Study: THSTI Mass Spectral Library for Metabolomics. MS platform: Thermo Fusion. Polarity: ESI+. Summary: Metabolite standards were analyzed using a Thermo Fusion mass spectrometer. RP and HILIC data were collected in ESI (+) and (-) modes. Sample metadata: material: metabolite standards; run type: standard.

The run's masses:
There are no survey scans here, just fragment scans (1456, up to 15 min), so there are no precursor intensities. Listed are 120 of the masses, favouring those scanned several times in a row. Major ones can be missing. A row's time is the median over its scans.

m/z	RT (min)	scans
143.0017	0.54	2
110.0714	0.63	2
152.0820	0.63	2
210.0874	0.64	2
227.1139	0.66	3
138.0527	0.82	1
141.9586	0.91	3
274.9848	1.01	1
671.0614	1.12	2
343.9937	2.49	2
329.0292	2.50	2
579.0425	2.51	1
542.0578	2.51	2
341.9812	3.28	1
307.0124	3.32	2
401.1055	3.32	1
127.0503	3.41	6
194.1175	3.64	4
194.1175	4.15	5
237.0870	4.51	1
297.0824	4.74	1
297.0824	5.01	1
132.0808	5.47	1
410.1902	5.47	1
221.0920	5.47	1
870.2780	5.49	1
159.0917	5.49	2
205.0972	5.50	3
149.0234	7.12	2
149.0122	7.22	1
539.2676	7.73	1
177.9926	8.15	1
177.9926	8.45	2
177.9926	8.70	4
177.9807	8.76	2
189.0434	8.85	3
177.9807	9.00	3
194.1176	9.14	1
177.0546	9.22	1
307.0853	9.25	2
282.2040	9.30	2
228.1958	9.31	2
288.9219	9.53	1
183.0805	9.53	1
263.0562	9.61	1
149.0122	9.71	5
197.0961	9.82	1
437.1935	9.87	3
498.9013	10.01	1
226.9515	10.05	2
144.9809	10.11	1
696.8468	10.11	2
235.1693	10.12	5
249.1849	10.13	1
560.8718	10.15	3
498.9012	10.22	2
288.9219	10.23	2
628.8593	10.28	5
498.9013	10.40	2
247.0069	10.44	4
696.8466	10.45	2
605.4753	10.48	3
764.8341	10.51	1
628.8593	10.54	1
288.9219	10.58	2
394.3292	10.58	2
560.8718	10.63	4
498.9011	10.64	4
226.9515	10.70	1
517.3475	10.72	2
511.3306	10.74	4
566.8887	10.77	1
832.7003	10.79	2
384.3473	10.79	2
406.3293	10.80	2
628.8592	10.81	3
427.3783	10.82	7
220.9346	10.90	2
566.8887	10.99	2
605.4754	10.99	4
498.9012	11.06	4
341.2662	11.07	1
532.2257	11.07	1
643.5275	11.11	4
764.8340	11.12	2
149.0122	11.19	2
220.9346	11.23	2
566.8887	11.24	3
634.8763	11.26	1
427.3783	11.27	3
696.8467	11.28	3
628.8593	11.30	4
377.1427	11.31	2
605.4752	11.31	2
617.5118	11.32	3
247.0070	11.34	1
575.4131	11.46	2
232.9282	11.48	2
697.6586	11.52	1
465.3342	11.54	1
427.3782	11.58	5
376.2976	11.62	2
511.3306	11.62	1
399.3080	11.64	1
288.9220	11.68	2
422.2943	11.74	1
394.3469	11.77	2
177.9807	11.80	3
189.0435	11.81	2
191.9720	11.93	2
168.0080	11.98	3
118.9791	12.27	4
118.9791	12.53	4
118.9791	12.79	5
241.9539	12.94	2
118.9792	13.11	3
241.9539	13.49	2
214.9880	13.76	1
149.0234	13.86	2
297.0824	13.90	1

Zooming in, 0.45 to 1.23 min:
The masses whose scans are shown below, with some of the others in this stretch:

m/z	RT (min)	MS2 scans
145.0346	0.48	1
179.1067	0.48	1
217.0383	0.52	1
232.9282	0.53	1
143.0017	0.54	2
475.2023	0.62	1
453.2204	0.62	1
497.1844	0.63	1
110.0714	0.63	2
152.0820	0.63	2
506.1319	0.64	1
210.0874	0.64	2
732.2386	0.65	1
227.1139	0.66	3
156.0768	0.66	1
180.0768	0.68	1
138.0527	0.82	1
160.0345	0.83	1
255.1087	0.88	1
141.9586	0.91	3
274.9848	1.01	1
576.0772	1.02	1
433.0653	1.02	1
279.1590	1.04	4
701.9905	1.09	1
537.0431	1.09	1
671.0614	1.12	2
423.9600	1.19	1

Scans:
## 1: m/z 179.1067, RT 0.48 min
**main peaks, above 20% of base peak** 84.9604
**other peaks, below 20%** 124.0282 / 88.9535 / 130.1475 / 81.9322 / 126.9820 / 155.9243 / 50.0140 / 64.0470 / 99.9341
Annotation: C11H15O2+; most likely C11H14O2 as [M+H]+. No structure assigned. Much of the strong signal is not assigned to this ion.

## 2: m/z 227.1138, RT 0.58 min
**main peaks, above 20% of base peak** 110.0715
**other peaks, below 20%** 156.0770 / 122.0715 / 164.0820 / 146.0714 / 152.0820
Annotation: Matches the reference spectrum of Carnosine. Formula C9H14N4O3, ion [M+H]+, structure NCCC(O)=NC(Cc1cnc[nH]1)C(=O)O.
Assigned peaks: 110.0715 = C5H8N3+ histidine immonium; 122.0715 = C6H8N3+; 152.0820 = C7H10N3O+ loss of C2H5NO2; 156.0770 = C6H10N3O2+ loss of C3H5NO; 164.0820 = C8H10N3O+ loss of CH5NO2

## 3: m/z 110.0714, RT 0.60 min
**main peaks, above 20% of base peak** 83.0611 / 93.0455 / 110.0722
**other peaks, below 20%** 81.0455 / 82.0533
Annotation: The ion is C5H8N3+. Possibly formed in the source. Estimated probability 1.00.
Assigned peaks: 81.0455 = C4H5N2+ loss of CH3N; 83.0611 = C4H7N2+ loss of HCN; 93.0455 = C5H5N2+ loss of NH3; 110.0722 = C5H8N3+ (precursor)

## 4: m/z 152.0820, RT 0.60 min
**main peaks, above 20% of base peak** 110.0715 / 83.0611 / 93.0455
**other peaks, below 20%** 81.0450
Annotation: The ion is C7H10N3O+. Estimated probability 1.00.
Assigned peaks: 83.0611 = C4H7N2+ loss of C3H3NO; 93.0455 = C5H5N2+ loss of C2H5NO; 110.0715 = C5H8N3+ loss of C2H2O

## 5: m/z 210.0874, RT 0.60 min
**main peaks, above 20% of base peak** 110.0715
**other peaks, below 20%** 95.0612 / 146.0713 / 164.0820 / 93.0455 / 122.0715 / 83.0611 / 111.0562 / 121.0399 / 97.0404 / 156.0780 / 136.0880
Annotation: The ion is C9H12N3O3+. Estimated probability 0.99.
Assigned peaks: 83.0611 = C4H7N2+; 93.0455 = C5H5N2+; 95.0612 = C5H7N2+; 110.0715 = C5H8N3+; 111.0562 = C5H7N2O+ loss of C4H5NO2; 122.0715 = C6H8N3+ loss of C3H4O3; 146.0713 = C8H8N3+ loss of CH2O2 + H2O; 164.0820 = C8H10N3O+ loss of CH2O2

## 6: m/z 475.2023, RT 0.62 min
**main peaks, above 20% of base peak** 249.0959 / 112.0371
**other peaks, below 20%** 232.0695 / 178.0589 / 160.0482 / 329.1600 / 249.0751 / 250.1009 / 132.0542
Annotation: Comes out with scan 2, and the two masses fit one molecule, C9H14N4O3, as [M+H]+ there and [2M+Na]+ here. That would make the ion C18H28N8NaO6+.
Assigned peaks: 160.0482 = C6H7N3NaO+; 178.0589 = C6H9N3NaO2+; 232.0695 = C9H11N3NaO3+; 249.0959 = C9H14N4NaO3+; 329.1600 = C15H22N4NaO3+

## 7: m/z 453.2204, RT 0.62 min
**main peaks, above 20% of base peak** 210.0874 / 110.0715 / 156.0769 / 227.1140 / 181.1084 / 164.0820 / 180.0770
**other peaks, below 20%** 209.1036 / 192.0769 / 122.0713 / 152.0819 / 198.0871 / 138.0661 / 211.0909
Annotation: Appears at about the same time as scan 2, and the two masses fit one molecule, C9H14N4O3, as [M+H]+ there and [2M+H]+ here. The ion is then C18H29N8O6+.
Assigned peaks: 110.0715 = C5H8N3+; 122.0713 = C6H8N3+; 152.0819 = C7H10N3O+; 156.0769 = C6H10N3O2+; 164.0820 = C8H10N3O+; 180.0770 = C8H10N3O2+; 192.0769 = C9H10N3O2+; 198.0871 = C8H12N3O3+; 209.1036 = C9H13N4O2+; 210.0874 = C9H12N3O3+; 227.1140 = C9H15N4O3+

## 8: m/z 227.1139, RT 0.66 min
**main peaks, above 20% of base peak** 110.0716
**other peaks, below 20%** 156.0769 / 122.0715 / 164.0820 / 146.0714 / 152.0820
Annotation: Carnosine, C9H14N4O3, [M+H]+, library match (level 2). SMILES NCCC(O)=NC(Cc1cnc[nH]1)C(=O)O.
Assigned peaks: 110.0716 = C5H8N3+ histidine immonium; 122.0715 = C6H8N3+; 146.0714 = C8H8N3+; 152.0820 = C7H10N3O+ loss of C2H5NO2; 156.0769 = C6H10N3O2+ loss of C3H5NO; 164.0820 = C8H10N3O+ loss of CH5NO2

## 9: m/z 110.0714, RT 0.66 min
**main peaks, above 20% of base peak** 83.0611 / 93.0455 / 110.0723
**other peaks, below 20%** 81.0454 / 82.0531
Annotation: The ion is C5H8N3+. Possibly formed in the source. Estimated probability 1.00.
Assigned peaks: 81.0454 = C4H5N2+ loss of CH3N; 83.0611 = C4H7N2+ loss of HCN; 93.0455 = C5H5N2+ loss of NH3; 110.0723 = C5H8N3+ (precursor)

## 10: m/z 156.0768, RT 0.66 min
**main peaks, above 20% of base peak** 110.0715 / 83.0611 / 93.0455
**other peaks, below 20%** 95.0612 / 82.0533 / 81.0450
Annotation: Neutral formula C6H9N3O2 ([M+H]+); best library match histidine, SMILES NC(Cc1cnc[nH]1)C(=O)O.
Assigned peaks: 83.0611 = C4H7N2+ (*Cc1cnc[nH]1); 93.0455 = C5H5N2+ loss of CH5NO2; 95.0612 = C5H7N2+ loss of CH3NO2; 110.0715 = C5H8N3+ histidine immonium

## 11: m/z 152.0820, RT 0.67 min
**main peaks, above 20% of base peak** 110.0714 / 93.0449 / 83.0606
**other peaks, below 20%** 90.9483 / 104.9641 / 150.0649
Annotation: The ion is C7H10N3O+. Estimated probability 1.00.
Assigned peaks: 83.0606 = C4H7N2+ loss of C3H3NO; 93.0449 = C5H5N2+ loss of C2H5NO; 110.0714 = C5H8N3+ loss of C2H2O

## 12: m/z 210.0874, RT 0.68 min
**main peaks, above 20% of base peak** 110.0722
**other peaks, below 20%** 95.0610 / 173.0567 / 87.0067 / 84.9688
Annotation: C9H12N3O3+; most likely C9H11N3O3 as [M+H]+. No structure assigned. Estimated probability 0.91.
Chance of each structure for C9H11N3O3 [M+H]+: Cc1ccc(NC(=O)CCC(=O)O)nn1 (in silico) (10%); not listed (90%)
Assigned peaks: 95.0610 = C5H7N2+; 110.0722 = C5H8N3+

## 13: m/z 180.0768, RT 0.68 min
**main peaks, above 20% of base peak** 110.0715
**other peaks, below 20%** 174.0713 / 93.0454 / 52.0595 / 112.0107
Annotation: The ion is C8H10N3O2+. Estimated probability 1.00.
Assigned peaks: 93.0454 = C5H5N2+ loss of C3H5NO2; 110.0715 = C5H8N3+ loss of C3H2O2

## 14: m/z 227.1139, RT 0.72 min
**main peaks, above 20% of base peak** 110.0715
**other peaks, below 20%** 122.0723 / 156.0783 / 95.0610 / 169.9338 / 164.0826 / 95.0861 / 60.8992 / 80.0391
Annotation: [M+H]+ of Carnosine (C9H14N4O3); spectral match. C(=O)(O)C(Cc1cnc[nH]1)N=C(O)CCN.
Assigned peaks: 95.0610 = C5H7N2+; 110.0715 = C5H8N3+ histidine immonium; 122.0723 = C6H8N3+; 164.0826 = C8H10N3O+ loss of CH5NO2

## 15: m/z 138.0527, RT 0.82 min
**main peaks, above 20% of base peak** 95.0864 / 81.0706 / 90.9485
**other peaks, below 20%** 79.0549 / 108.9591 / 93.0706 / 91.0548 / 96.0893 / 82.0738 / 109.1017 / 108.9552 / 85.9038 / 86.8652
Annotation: Unknown.

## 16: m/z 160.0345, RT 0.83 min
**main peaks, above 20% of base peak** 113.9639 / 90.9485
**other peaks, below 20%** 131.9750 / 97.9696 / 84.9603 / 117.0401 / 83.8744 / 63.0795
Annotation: Likely inorganic or metal-containing ion. Estimated probability 0.65.

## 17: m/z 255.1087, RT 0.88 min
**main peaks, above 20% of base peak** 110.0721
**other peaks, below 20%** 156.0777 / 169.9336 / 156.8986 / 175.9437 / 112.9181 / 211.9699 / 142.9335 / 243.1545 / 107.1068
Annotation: Tentative composition C10H15N4O4+. Estimated probability 0.73.
Chance of each structure for C10H14N4O4 [M+H]+: 1-(2,3-dihydroxypropyl)-3,7-dimethylpurine-2,6-dione, Cn1cnc2c1c(=O)n(CC(O)CO)c(=O)n2C (7%); NC(=O)CCC(=O)NC(Cc1cnc[nH]1)C(=O)O (6%); CC(=O)NCC(=O)NC(Cc1cnc[nH]1)C(=O)O (in silico) (4%); not listed (83%)
Assigned peaks: 110.0721 = C5H8N3+; 156.0777 = C6H10N3O2+ loss of C4H5NO2

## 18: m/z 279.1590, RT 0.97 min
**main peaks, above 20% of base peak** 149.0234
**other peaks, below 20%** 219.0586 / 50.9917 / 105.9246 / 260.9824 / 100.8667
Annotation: C16H23O4+; most likely C16H22O4 as [M+H]+. No structure assigned. Estimated probability 0.95.
Chance of each structure for C16H22O4 [M+H]+: Diisobutyl phthalate, CC(C)COC(=O)c1ccccc1C(=O)OCC(C)C (28%); Dibutyl phthalate, CCCCOC(=O)c1ccccc1C(=O)OCCCC (6%); Octyl hydrogen phthalate, CCCCCCCCOC(=O)c1ccccc1C(=O)O (5%); not listed (61%)
Assigned peaks: 149.0234 = C8H5O3+

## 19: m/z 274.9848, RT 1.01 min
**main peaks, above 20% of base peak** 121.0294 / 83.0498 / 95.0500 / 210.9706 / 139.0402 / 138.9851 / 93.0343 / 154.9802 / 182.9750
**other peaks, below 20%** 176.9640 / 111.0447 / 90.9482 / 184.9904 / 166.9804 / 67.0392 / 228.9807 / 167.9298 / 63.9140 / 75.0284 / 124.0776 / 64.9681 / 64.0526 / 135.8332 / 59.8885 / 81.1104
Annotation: Unassigned.

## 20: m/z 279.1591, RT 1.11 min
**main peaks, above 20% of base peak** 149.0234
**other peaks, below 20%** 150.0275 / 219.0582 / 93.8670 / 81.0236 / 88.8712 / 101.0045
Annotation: C16H23O4+; most likely C16H22O4 as [M+H]+. No structure assigned. Estimated probability 0.98. Likely class: Benzene and substituted derivatives.
Assigned peaks: 149.0234 = C8H5O3+

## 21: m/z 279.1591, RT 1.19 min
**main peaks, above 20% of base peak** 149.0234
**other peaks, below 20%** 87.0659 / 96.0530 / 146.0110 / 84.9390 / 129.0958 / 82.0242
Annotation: C16H23O4+; most likely C16H22O4 as [M+H]+. No structure assigned. Estimated probability 0.95.
Chance of each structure for C16H22O4 [M+H]+: Dibutyl phthalate, CCCCOC(=O)c1ccccc1C(=O)OCCCC (30%); Diisobutyl phthalate, CC(C)COC(=O)c1ccccc1C(=O)OCC(C)C (9%); Octyl hydrogen phthalate, CCCCCCCCOC(=O)c1ccccc1C(=O)O (7%); MEHP, CCCCC(CC)COC(=O)c1ccccc1C(=O)O (6%); not listed (48%)
Assigned peaks: 149.0234 = C8H5O3+

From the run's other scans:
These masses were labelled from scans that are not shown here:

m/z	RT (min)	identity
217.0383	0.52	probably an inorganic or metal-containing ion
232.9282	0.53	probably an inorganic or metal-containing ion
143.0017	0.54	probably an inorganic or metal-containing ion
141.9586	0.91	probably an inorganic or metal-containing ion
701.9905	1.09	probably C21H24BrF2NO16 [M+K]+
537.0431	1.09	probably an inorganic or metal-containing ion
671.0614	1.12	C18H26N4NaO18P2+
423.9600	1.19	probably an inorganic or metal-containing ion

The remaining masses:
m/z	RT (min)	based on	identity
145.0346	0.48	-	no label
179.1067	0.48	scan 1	probably C11H14O2 [M+H]+ (the spectrum may be mixed)
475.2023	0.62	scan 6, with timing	probably [2M+Na]+ of the molecule that gives 227.1139 (putatively Carnosine)
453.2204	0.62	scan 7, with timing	probably [2M+H]+ of the molecule that gives 227.1139 (putatively Carnosine)
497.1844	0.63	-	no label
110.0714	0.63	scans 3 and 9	C5H8N3+
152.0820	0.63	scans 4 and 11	C7H10N3O+
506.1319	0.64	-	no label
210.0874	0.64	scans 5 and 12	probably C9H11N3O3 [M+H]+
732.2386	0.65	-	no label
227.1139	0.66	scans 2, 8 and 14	putatively Carnosine, C9H14N4O3 [M+H]+
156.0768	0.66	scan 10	putatively histidine, C6H9N3O2 [M+H]+
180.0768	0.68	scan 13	C8H10N3O2+
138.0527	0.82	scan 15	no label
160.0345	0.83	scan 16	probably an inorganic or metal-containing ion
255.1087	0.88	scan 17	tentatively C10H15N4O4+
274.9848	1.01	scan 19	no label
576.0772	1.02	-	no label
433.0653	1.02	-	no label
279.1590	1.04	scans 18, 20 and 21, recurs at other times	probably C16H22O4 [M+H]+ (perhaps background, or a peak's tail)

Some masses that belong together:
- At 0.66 min, 3 masses probably come from one molecule, putatively Carnosine (C9H14N4O3): 227.1139 [M+H]+, 453.2204 [2M+H]+ and 475.2023 [2M+Na]+.